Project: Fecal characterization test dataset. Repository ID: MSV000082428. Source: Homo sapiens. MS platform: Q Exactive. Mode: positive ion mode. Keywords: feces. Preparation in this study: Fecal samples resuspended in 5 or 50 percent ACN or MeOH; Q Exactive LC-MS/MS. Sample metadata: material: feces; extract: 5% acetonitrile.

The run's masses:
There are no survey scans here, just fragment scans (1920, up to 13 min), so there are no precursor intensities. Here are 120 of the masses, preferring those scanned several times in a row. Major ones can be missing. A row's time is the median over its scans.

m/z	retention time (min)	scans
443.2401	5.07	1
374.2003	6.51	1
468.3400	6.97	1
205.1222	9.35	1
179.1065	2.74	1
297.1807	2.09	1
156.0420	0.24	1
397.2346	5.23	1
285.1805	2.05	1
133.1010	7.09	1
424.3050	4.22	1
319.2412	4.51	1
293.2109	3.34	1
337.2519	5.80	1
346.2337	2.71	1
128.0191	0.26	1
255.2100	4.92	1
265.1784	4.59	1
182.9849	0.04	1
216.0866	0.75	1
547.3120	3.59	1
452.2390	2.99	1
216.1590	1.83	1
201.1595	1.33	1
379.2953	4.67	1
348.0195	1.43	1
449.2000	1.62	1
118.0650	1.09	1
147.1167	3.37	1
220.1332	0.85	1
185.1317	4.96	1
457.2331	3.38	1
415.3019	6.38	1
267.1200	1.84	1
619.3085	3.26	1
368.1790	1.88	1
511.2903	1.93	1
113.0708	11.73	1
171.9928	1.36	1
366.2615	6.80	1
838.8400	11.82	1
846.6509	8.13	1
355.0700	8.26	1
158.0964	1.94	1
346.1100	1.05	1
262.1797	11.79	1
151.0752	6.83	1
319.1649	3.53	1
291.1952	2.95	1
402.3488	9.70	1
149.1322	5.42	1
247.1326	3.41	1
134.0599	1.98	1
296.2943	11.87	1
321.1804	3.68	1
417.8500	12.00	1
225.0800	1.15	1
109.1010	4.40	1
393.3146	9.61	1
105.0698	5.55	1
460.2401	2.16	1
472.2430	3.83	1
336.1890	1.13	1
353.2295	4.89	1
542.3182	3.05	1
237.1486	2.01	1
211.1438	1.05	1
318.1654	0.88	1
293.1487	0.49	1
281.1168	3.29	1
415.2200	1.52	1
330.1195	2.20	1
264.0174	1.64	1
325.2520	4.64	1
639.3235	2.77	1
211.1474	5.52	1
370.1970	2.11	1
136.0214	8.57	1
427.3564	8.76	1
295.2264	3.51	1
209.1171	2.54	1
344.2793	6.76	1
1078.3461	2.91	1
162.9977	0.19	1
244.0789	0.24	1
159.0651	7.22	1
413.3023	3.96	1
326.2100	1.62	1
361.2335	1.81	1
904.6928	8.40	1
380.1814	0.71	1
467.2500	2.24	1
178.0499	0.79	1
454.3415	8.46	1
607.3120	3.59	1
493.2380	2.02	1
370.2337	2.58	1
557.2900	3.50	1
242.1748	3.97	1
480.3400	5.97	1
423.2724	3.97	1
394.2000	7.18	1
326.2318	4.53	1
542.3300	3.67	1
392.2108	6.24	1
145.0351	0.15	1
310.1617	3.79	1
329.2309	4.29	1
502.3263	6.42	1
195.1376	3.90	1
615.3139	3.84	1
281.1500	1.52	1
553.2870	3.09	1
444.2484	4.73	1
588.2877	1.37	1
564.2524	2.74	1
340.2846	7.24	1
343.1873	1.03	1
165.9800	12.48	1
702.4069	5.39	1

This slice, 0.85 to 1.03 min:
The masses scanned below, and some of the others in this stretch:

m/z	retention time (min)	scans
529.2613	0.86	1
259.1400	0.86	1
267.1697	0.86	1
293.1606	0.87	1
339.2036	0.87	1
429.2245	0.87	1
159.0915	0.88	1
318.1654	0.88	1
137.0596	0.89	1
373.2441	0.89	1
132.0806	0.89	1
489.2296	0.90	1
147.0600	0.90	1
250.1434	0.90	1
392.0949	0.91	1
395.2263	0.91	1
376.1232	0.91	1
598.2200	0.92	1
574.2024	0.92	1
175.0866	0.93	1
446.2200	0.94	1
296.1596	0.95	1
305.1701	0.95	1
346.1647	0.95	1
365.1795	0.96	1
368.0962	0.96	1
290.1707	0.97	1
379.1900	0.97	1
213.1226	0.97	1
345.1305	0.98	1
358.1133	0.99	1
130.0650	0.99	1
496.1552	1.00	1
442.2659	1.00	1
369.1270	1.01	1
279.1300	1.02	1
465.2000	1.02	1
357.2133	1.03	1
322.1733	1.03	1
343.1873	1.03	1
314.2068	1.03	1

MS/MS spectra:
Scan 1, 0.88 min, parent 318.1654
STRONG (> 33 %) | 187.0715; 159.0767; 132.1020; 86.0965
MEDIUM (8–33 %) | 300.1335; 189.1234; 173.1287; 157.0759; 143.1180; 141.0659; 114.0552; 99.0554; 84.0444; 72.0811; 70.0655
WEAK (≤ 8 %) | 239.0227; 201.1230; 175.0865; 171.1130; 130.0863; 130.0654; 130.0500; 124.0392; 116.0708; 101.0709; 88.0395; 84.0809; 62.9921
Ion C13H24N3O6+, likely [M+H]+ of C13H23N3O6; structure open. Estimated probability 0.94.
Structure candidates for C13H23N3O6 [M+H]+, most likely first:
- 0.17 Asp-Ala-Leu, CC(C)CC(NC(=O)C(C)NC(=O)C(N)CC(=O)O)C(=O)O
- 0.11 Asp-Ala-Ile, CCC(C)C(NC(=O)C(C)NC(=O)C(N)CC(=O)O)C(=O)O
- 0.72 none of these
Peak assignments:
- m/z 70.0655 C4H8N+
- m/z 72.0811 C4H10N+
- m/z 84.0444 C4H6NO+
- m/z 84.0809 C5H10N+
- m/z 86.0965 C5H12N+
- m/z 88.0395 C3H6NO2+
- m/z 99.0554 C4H7N2O+
- m/z 101.0709 C4H9N2O+
- m/z 114.0552 C5H8NO2+
- m/z 116.0708 C5H10NO2+
- m/z 124.0392 C6H6NO2+ (C7H18N2O4 lost)
- m/z 130.0500 C5H8NO3+ (C8H16N2O3 lost)
- m/z 130.0654 C9H8N+
- m/z 132.1020 C6H14NO2+ (C7H10N2O4 lost)
- m/z 141.0659 C6H9N2O2+ (C7H15NO4 lost)
- m/z 143.1180 C7H15N2O+ (C6H9NO5 lost)
- m/z 157.0759 C10H9N2+
- m/z 159.0767 C6H11N2O3+ (C7H13NO3 lost)
- m/z 171.1130 C8H15N2O2+ (C5H9NO4 lost)
- m/z 173.1287 C8H17N2O2+ (C5H7NO4 lost)
- m/z 175.0865 C10H11N2O+
- m/z 187.0715 C7H11N2O4+ (C6H13NO2 lost)
- m/z 189.1234 C8H17N2O3+ (C5H7NO3 lost)
- m/z 201.1230 C9H17N2O3+ (C4H7NO3 lost)

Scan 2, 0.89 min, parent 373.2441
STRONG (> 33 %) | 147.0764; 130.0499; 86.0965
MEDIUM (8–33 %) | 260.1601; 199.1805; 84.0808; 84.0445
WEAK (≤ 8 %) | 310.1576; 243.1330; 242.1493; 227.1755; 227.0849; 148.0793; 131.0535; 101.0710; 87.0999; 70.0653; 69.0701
Ion C17H33N4O5+, likely [M+H]+ of C17H32N4O5; structure open. Estimated probability 1.00. Likely class: Polypeptides.
Structure candidates for C17H32N4O5 [M+H]+, most likely first:
- 0.12 Leu-Leu-Gln, CC(C)CC(N)C(=O)NC(CC(C)C)C(=O)NC(CCC(N)=O)C(=O)O
- 0.09 Ile-Ile-Gln, CCC(C)C(N)C(=O)NC(C(=O)NC(CCC(N)=O)C(=O)O)C(C)CC
- 0.08 Leu-Ile-Gln, CCC(C)C(NC(=O)C(N)CC(C)C)C(=O)NC(CCC(N)=O)C(=O)O
- 0.07 Ile-Leu-Gln, CCC(C)C(N)C(=O)NC(CC(C)C)C(=O)NC(CCC(N)=O)C(=O)O
- 0.64 none of these
Peak assignments:
- m/z 70.0653 C4H8N+
- m/z 84.0445 C4H6NO+
- m/z 84.0808 C5H10N+
- m/z 86.0965 C5H12N+
- m/z 101.0710 C4H9N2O+
- m/z 130.0499 C5H8NO3+
- m/z 147.0764 C5H11N2O3+
- m/z 199.1805 C11H23N2O+ (C6H10N2O4 lost)
- m/z 227.1755 C12H23N2O2+ (C5H10N2O3 lost)
- m/z 260.1601 C11H22N3O4+ (C6H11NO lost)

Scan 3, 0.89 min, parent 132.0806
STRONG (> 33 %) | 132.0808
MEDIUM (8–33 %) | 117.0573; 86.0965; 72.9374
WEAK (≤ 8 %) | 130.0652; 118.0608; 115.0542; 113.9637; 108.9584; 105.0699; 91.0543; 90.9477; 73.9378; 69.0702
The ion is C9H10N+.

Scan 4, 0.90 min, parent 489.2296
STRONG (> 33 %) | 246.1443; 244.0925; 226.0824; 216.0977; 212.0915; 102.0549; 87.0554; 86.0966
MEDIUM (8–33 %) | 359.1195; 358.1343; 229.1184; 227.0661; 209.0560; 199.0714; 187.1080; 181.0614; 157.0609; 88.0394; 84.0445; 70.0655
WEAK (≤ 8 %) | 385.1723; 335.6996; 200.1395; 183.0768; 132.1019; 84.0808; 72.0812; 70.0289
Ion C19H33N6O9+, likely [M+H]+ of C19H32N6O9; structure open. Estimated probability 0.98.
Structure candidates for C19H32N6O9 [M+H]+, most likely first:
- 0.10 CCC(C)C(NC(=O)C(CC(N)=O)NC(=O)C(CCC(=O)O)NC(=O)C(N)CC(N)=O)C(=O)O
- 0.08 CC(C)CC(NC(=O)C(CC(N)=O)NC(=O)C(CCC(=O)O)NC(=O)C(N)CC(N)=O)C(=O)O (in silico)
- 0.82 none of these
Peak assignments:
- m/z 70.0289 C3H4NO+
- m/z 70.0655 C4H8N+
- m/z 72.0812 C4H10N+
- m/z 84.0445 C4H6NO+
- m/z 84.0808 C5H10N+
- m/z 86.0966 C5H12N+
- m/z 87.0554 C3H7N2O+
- m/z 88.0394 C3H6NO2+
- m/z 102.0549 C4H8NO2+
- m/z 132.1019 C6H14NO2+
- m/z 157.0609 C6H9N2O3+
- m/z 181.0614 C8H9N2O3+
- m/z 183.0768 C8H11N2O3+
- m/z 187.1080 C8H15N2O3+
- m/z 199.0714 C8H11N2O4+
- m/z 200.1395 C9H18N3O2+
- m/z 209.0560 C9H9N2O4+
- m/z 212.0915 C10H14NO4+
- m/z 216.0977 C8H14N3O4+
- m/z 226.0824 C9H12N3O4+
- m/z 227.0661 C9H11N2O5+
- m/z 229.1184 C10H17N2O4+
- m/z 244.0925 C9H14N3O5+
- m/z 246.1443 C10H20N3O4+
- m/z 358.1343 C13H20N5O7+ (C6H13NO2 lost)
- m/z 359.1195 C13H19N4O8+ (C6H14N2O lost)
- m/z 385.1723 C16H25N4O7+ (C3H8N2O2 lost)

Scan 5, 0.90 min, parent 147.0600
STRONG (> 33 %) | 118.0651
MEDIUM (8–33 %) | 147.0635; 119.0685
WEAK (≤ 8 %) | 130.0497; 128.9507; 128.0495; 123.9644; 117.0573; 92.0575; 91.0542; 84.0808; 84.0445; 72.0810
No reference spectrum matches. No formula scored well.

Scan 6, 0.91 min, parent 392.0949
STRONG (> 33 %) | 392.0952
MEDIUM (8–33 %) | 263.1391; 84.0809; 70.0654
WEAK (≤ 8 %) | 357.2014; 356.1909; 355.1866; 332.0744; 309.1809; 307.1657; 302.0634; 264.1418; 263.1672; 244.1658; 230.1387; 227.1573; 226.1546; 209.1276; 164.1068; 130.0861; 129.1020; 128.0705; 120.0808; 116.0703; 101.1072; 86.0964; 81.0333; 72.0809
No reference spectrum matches. No formula scored well. Precursor loses C2H4O2 to 332.0744. Fragments with one fitting formula: 164.1068 C10H14NO+, 130.0861 C6H12NO2+, 129.1020 C6H13N2O+, 101.1072 C5H13N2+, 86.0964 C5H12N+, 84.0809 C5H10N+, 70.0654 C4H8N+.

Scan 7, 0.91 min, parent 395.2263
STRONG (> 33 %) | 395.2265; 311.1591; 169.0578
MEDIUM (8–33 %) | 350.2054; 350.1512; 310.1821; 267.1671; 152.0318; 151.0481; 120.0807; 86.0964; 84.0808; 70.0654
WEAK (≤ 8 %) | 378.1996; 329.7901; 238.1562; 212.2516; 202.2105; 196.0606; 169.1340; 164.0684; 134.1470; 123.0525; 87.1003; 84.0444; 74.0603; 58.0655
Elutes with scan 2, and together they fit one molecule, C17H32N4O5, as [M+H]+ there and [M+Na]+ here. That would make the ion C17H32N4NaO5+.
Peak assignments:
- m/z 58.0655 C3H8N+
- m/z 70.0654 C4H8N+
- m/z 74.0603 C3H8NO+
- m/z 84.0444 C4H6NO+
- m/z 84.0808 C5H10N+
- m/z 86.0964 C5H12N+
- m/z 120.0807 C8H10N+
- m/z 123.0525 C4H8N2NaO+
- m/z 151.0481 C5H8N2NaO2+
- m/z 152.0318 C5H7NNaO3+
- m/z 164.0684 C7H11NNaO2+
- m/z 169.0578 C5H10N2NaO3+
- m/z 169.1340 C9H17N2O+
- m/z 196.0606 C9H10NO4+
- m/z 350.2054 C16H29N3NaO4+ (CH3NO lost)
- m/z 378.1996 C17H29N3NaO5+ (NH3 lost)
- m/z 395.2265 C17H32N4NaO5+ (precursor)

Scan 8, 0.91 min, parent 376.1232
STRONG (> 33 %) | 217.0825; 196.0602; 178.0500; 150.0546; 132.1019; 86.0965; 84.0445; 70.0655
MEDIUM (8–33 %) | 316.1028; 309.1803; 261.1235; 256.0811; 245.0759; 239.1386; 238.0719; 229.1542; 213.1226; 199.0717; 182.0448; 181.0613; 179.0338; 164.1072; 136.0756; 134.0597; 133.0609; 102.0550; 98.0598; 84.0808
Ion C15H22NO10+, likely [M+H]+ of C15H21NO10; structure open. Estimated probability 0.78.
Peak assignments:
- m/z 70.0655 C4H8N+
- m/z 84.0445 C4H6NO+
- m/z 84.0808 C5H10N+
- m/z 86.0965 C5H12N+
- m/z 98.0598 C5H8NO+
- m/z 102.0550 C4H8NO2+
- m/z 132.1019 C6H14NO2+
- m/z 134.0597 C8H8NO+
- m/z 136.0756 C8H10NO+
- m/z 150.0546 C8H8NO2+
- m/z 164.1072 C10H14NO+
- m/z 178.0500 C9H8NO3+ (C6H14O7 lost)
- m/z 179.0338 C9H7O4+ (C6H15NO6 lost)
- m/z 182.0448 C8H8NO4+ (C7H14O6 lost)
- m/z 196.0602 C9H10NO4+ (C6H12O6 lost)
- m/z 238.0719 C11H12NO5+ (C4H10O5 lost)
- m/z 256.0811 C11H14NO6+ (C4H8O4 lost)
- m/z 316.1028 C13H18NO8+ (C2H4O2 lost)

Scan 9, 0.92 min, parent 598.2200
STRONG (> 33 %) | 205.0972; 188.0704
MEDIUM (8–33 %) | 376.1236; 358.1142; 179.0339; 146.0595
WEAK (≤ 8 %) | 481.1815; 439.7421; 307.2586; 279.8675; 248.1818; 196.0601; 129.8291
Tentative composition C28H33FN7O5S+. Estimated probability 0.51.
Peak assignments:
- m/z 146.0595 C9H8NO+
- m/z 196.0601 C9H10NO4+
- m/z 205.0972 C11H13N2O2+
- m/z 248.1818 C16H23FN+

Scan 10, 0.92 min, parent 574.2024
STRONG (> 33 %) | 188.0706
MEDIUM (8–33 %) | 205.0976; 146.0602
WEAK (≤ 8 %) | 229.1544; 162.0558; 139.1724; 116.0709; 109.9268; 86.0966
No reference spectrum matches. Formula candidates: C27H32N3O11+, score 0.12. Fragments with one fitting formula: 116.0709 C5H10NO2+.

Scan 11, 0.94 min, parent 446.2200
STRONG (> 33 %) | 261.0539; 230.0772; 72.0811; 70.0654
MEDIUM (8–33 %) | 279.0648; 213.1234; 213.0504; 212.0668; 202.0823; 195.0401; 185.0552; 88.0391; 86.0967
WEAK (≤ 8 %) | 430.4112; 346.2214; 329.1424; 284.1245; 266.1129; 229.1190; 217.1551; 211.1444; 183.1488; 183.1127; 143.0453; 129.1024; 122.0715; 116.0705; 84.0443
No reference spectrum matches. No formula scored well. Fragments with one fitting formula: 143.0453 C5H7N2O3+, 122.0715 C6H8N3+, 88.0391 C3H6NO2+, 86.0967 C5H12N+, 84.0443 C4H6NO+, 72.0811 C4H10N+, 70.0654 C4H8N+.

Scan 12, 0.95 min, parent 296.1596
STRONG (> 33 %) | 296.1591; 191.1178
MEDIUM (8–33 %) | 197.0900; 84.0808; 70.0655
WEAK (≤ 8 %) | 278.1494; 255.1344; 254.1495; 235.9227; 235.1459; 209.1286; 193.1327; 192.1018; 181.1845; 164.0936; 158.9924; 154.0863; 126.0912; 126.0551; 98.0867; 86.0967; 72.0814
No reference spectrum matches. No formula scored well. Precursor loses H2O to 278.1494. Fragments with one fitting formula: 154.0863 C8H12NO2+, 126.0912 C7H12NO+, 126.0551 C6H8NO2+, 86.0967 C5H12N+, 84.0808 C5H10N+, 72.0814 C4H10N+, 70.0655 C4H8N+.

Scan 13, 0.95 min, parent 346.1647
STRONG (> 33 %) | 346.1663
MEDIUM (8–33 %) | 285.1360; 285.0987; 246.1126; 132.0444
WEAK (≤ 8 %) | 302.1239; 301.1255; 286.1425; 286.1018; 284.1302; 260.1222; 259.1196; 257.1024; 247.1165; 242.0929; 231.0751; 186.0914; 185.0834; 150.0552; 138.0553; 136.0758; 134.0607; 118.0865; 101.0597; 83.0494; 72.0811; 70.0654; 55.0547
Best formula C19H23NO5 as [M+H]+; not identified further.
Peak assignments:
- m/z 55.0547 C4H7+
- m/z 70.0654 C4H8N+
- m/z 72.0811 C4H10N+
- m/z 83.0494 C5H7O+
- m/z 101.0597 C5H9O2+
- m/z 132.0444 C8H6NO+
- m/z 136.0758 C8H10NO+
- m/z 138.0553 C7H8NO2+
- m/z 150.0552 C8H8NO2+ (C11H16O3 lost)
- m/z 185.0834 C12H11NO+•
- m/z 186.0914 C12H12NO+ (C7H12O4 lost)
- m/z 246.1126 C14H16NO3+ (C5H8O2 lost)
- m/z 259.1196 C15H17NO3+•
- m/z 285.0987 C16H15NO4+•
- m/z 285.1360 C17H19NO3+•
- m/z 286.1425 C17H20NO3+ (C2H4O2 lost)
- m/z 346.1663 C19H24NO5+ (precursor)

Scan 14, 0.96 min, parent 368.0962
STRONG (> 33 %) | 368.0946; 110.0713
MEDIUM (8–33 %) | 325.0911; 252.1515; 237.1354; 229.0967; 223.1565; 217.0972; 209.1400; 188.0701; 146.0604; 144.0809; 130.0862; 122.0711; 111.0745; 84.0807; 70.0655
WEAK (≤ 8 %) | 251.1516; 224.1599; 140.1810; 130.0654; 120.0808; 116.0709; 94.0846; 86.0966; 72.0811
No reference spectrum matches. No formula scored well. Precursor loses HNCO to 325.0911. Fragments with one fitting formula: 144.0809 C10H10N+, 130.0862 C6H12NO2+, 130.0654 C9H8N+, 122.0711 C6H8N3+, 120.0808 C8H10N+, 116.0709 C5H10NO2+, 110.0713 C5H8N3+, 86.0966 C5H12N+, 84.0807 C5H10N+, 72.0811 C4H10N+, 70.0655 C4H8N+.

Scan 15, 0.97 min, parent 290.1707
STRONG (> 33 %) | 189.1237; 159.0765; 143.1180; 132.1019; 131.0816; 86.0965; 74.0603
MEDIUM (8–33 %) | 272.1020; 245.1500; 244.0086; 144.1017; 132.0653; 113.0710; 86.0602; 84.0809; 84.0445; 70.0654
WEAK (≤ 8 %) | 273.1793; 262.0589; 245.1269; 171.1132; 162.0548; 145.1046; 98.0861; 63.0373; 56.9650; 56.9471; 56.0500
Ion C12H24N3O5+, likely [M+H]+ of C12H23N3O5; structure open. Estimated probability 0.97.
Structure candidates for C12H23N3O5 [M+H]+, most likely first:
- 0.29 Thr-Gly-Leu, CC(C)CC(NC(=O)CNC(=O)C(N)C(C)O)C(=O)O
- 0.13 Thr-Gly-Ile, CCC(C)C(NC(=O)CNC(=O)C(N)C(C)O)C(=O)O
- 0.58 none of these
Peak assignments:
- m/z 56.0500 C3H6N+
- m/z 70.0654 C4H8N+
- m/z 74.0603 C3H8NO+
- m/z 84.0445 C4H6NO+
- m/z 84.0809 C5H10N+
- m/z 86.0602 C4H8NO+
- m/z 86.0965 C5H12N+
- m/z 113.0710 C5H9N2O+ (C7H15NO4 lost)
- m/z 131.0816 C5H11N2O2+ (C7H13NO3 lost)
- m/z 132.0653 C5H10NO3+ (C7H14N2O2 lost)
- m/z 132.1019 C6H14NO2+ (C6H10N2O3 lost)
- m/z 143.1180 C7H15N2O+ (C5H9NO4 lost)
- m/z 144.1017 C7H14NO2+ (C5H10N2O3 lost)
- m/z 159.0765 C6H11N2O3+ (C6H13NO2 lost)
- m/z 162.0548 C9H8NO2+
- m/z 171.1132 C8H15N2O2+ (C4H9NO3 lost)
- m/z 189.1237 C8H17N2O3+ (C4H7NO2 lost)
- m/z 245.1500 C11H21N2O4+ (CH3NO lost)

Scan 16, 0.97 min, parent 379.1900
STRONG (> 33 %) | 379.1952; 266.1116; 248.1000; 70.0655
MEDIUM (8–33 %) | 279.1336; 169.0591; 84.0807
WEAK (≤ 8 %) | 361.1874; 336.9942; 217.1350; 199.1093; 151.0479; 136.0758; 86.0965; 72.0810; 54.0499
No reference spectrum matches. No formula scored well. Fragments with one fitting formula: 136.0758 C8H10NO+, 86.0965 C5H12N+, 84.0807 C5H10N+, 72.0810 C4H10N+, 70.0655 C4H8N+.

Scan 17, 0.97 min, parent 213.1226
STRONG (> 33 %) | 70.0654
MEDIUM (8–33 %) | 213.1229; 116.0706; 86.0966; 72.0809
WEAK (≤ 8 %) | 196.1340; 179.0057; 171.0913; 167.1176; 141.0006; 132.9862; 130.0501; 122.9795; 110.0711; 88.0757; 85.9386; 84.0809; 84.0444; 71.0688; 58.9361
Tentatively Pro-Pro, O=C(O)C1CCCN1C(=O)C1CCCN1 or a related isomer (C10H16N2O3, [M+H]+). Estimated probability 0.58.
Peak assignments:
- m/z 70.0654 C4H8N+ (C6H9NO3 lost)
- m/z 72.0809 C4H10N+ (C6H7NO3 lost)
- m/z 86.0966 C5H12N+ (C5H5NO3 lost)
- m/z 116.0706 C5H10NO2+ (C5H7NO lost)
- m/z 213.1229 C10H17N2O3+ (precursor)

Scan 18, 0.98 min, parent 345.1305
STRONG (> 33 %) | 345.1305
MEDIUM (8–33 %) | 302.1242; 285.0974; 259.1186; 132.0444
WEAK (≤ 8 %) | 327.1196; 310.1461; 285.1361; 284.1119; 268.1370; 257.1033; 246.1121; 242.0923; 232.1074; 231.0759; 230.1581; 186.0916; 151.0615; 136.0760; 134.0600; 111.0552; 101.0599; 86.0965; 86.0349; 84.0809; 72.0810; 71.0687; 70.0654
Probably not a sample metabolite as such: calcium adduct ion, CaC11H26N2O6Na+. Estimated probability 0.51.

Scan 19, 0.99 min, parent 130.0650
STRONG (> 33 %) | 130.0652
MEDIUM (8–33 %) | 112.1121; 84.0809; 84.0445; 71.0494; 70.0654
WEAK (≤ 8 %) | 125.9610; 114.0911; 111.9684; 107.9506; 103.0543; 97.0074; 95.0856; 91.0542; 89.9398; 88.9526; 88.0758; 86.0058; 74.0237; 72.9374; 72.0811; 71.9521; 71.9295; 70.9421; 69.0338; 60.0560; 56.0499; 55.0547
Tentative composition C9H8N+.

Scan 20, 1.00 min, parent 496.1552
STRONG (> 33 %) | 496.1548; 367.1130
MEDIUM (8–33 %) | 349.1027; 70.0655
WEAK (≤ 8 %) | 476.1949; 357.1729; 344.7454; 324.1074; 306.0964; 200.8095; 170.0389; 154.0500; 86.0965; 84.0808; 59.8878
Tentatively Folinic acid, Nc1nc(=O)c2c([nH]1)NCC(CNc1ccc(C(=O)NC(CCC(=O)O)C(=O)O)cc1)N2C=O (C20H23N7O7, [M+Na]+). Estimated probability 0.54.
Structure candidates for C20H23N7O7 [M+Na]+, most likely first:
- 0.54 Folinic acid, Nc1nc(=O)c2c([nH]1)NCC(CNc1ccc(C(=O)NC(CCC(=O)O)C(=O)O)cc1)N2C=O
- 0.15 10-Formyltetrahydrofolate, Nc1nc2c(c(=O)[nH]1)NC(CN(C=O)c1ccc(C(=O)NC(CCC(=O)O)C(=O)O)cc1)CN2
- 0.09 CN1C(=O)c2nc(N)nc(=O)n2CC1CNc1ccc(C(=O)NC(CCC(=O)O)C(=O)O)cc1
- 0.05 Nc1nc(O)c2c(n1)NC(CNc1ccc(C(=O)NC(CCC(=O)O)C(=O)O)cc1)CN2C=O
- 0.17 none of these
Peak assignments:
- m/z 70.0655 C4H8N+
- m/z 84.0808 C5H10N+
- m/z 86.0965 C5H12N+
- m/z 154.0500 C7H8NO3+
- m/z 367.1130 C15H16N6NaO4+ (C5H7NO3 lost)
- m/z 496.1548 C20H23N7NaO7+ (precursor)

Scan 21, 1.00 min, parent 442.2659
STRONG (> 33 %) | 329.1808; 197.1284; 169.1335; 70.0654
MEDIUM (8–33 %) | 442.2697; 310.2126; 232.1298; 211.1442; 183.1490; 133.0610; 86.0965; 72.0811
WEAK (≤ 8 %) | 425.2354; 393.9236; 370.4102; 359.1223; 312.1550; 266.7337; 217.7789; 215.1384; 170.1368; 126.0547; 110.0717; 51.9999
Comes out with scan 17, and the two masses fit one molecule, C10H16N2O3, as [M+H]+ there and [2M+NH4]+ here. That would make the ion C20H36N5O6+.
Structure candidates for C20H35N5O6 [M+H]+, most likely first:
- 0.06 CCC(C)C(N)C(=O)N1CCCC1C(=O)NC(C(=O)NC(CC(N)=O)C(=O)O)C(C)C (in silico)
- 0.06 CC(C)CC(N)C(=O)N1CCCC1C(=O)NC(C(=O)NC(CC(N)=O)C(=O)O)C(C)C (in silico)
- 0.88 none of these
Peak assignments:
- m/z 70.0654 C4H8N+
- m/z 72.0811 C4H10N+
- m/z 86.0965 C5H12N+
- m/z 133.0610 C4H9N2O3+
- m/z 169.1335 C9H17N2O+
- m/z 183.1490 C10H19N2O+
- m/z 197.1284 C10H17N2O2+
- m/z 211.1442 C11H19N2O2+
- m/z 232.1298 C9H18N3O4+
- m/z 310.2126 C16H28N3O3+ (C4H8N2O3 lost)
- m/z 329.1808 C14H25N4O5+ (C6H11NO lost)
- m/z 442.2697 C20H36N5O6+ (precursor)

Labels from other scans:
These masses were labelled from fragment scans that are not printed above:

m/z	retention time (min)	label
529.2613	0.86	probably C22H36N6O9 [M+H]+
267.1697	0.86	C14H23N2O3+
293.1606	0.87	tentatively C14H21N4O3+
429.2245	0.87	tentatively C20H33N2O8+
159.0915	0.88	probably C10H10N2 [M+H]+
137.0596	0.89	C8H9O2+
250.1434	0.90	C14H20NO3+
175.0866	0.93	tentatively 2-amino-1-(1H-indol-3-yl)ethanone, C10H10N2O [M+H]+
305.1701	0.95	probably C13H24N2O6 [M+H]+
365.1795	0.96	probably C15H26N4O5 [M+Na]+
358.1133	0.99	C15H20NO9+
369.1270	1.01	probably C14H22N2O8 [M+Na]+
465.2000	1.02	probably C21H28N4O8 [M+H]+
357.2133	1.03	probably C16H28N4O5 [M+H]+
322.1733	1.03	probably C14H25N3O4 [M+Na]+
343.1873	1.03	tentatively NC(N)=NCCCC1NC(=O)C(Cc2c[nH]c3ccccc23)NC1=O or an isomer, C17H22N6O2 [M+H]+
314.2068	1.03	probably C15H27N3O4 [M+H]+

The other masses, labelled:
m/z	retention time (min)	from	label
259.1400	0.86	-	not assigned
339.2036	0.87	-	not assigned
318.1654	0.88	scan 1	probably C13H23N3O6 [M+H]+
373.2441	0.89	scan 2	probably C17H32N4O5 [M+H]+
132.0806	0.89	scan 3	probably C9H10N+
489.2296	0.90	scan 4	probably C19H32N6O9 [M+H]+
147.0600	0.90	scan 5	not assigned
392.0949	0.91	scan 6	not assigned
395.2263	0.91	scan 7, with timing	probably [M+Na]+ of the molecule that gives 373.2441 (C17H32N4O5)
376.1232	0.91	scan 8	probably C15H21NO10 [M+H]+
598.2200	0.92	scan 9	tentatively C28H33FN7O5S+
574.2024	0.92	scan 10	not assigned
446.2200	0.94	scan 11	not assigned
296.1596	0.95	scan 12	not assigned
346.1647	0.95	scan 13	probably C19H23NO5 [M+H]+
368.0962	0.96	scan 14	not assigned
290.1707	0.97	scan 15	probably C12H23N3O5 [M+H]+
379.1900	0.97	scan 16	not assigned
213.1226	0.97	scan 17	tentatively Pro-Pro or an isomer, C10H16N2O3 [M+H]+
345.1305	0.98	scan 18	probably a calcium adduct ion
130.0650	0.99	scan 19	tentatively C9H8N+
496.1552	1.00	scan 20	tentatively Folinic acid, C20H23N7O7 [M+Na]+
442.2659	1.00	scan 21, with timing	probably [2M+NH4]+ of the molecule that gives 213.1226 (tentatively Pro-Pro or an isomer)
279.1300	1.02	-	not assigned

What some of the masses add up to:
- At 0.89 min, 2 masses probably come from one molecule, C17H32N4O5: 373.2441 [M+H]+ and 395.2263 [M+Na]+.
- At 0.97 min, 2 masses probably come from one molecule, tentatively Pro-Pro or an isomer (C10H16N2O3): 213.1226 [M+H]+ and 442.2659 [2M+NH4]+.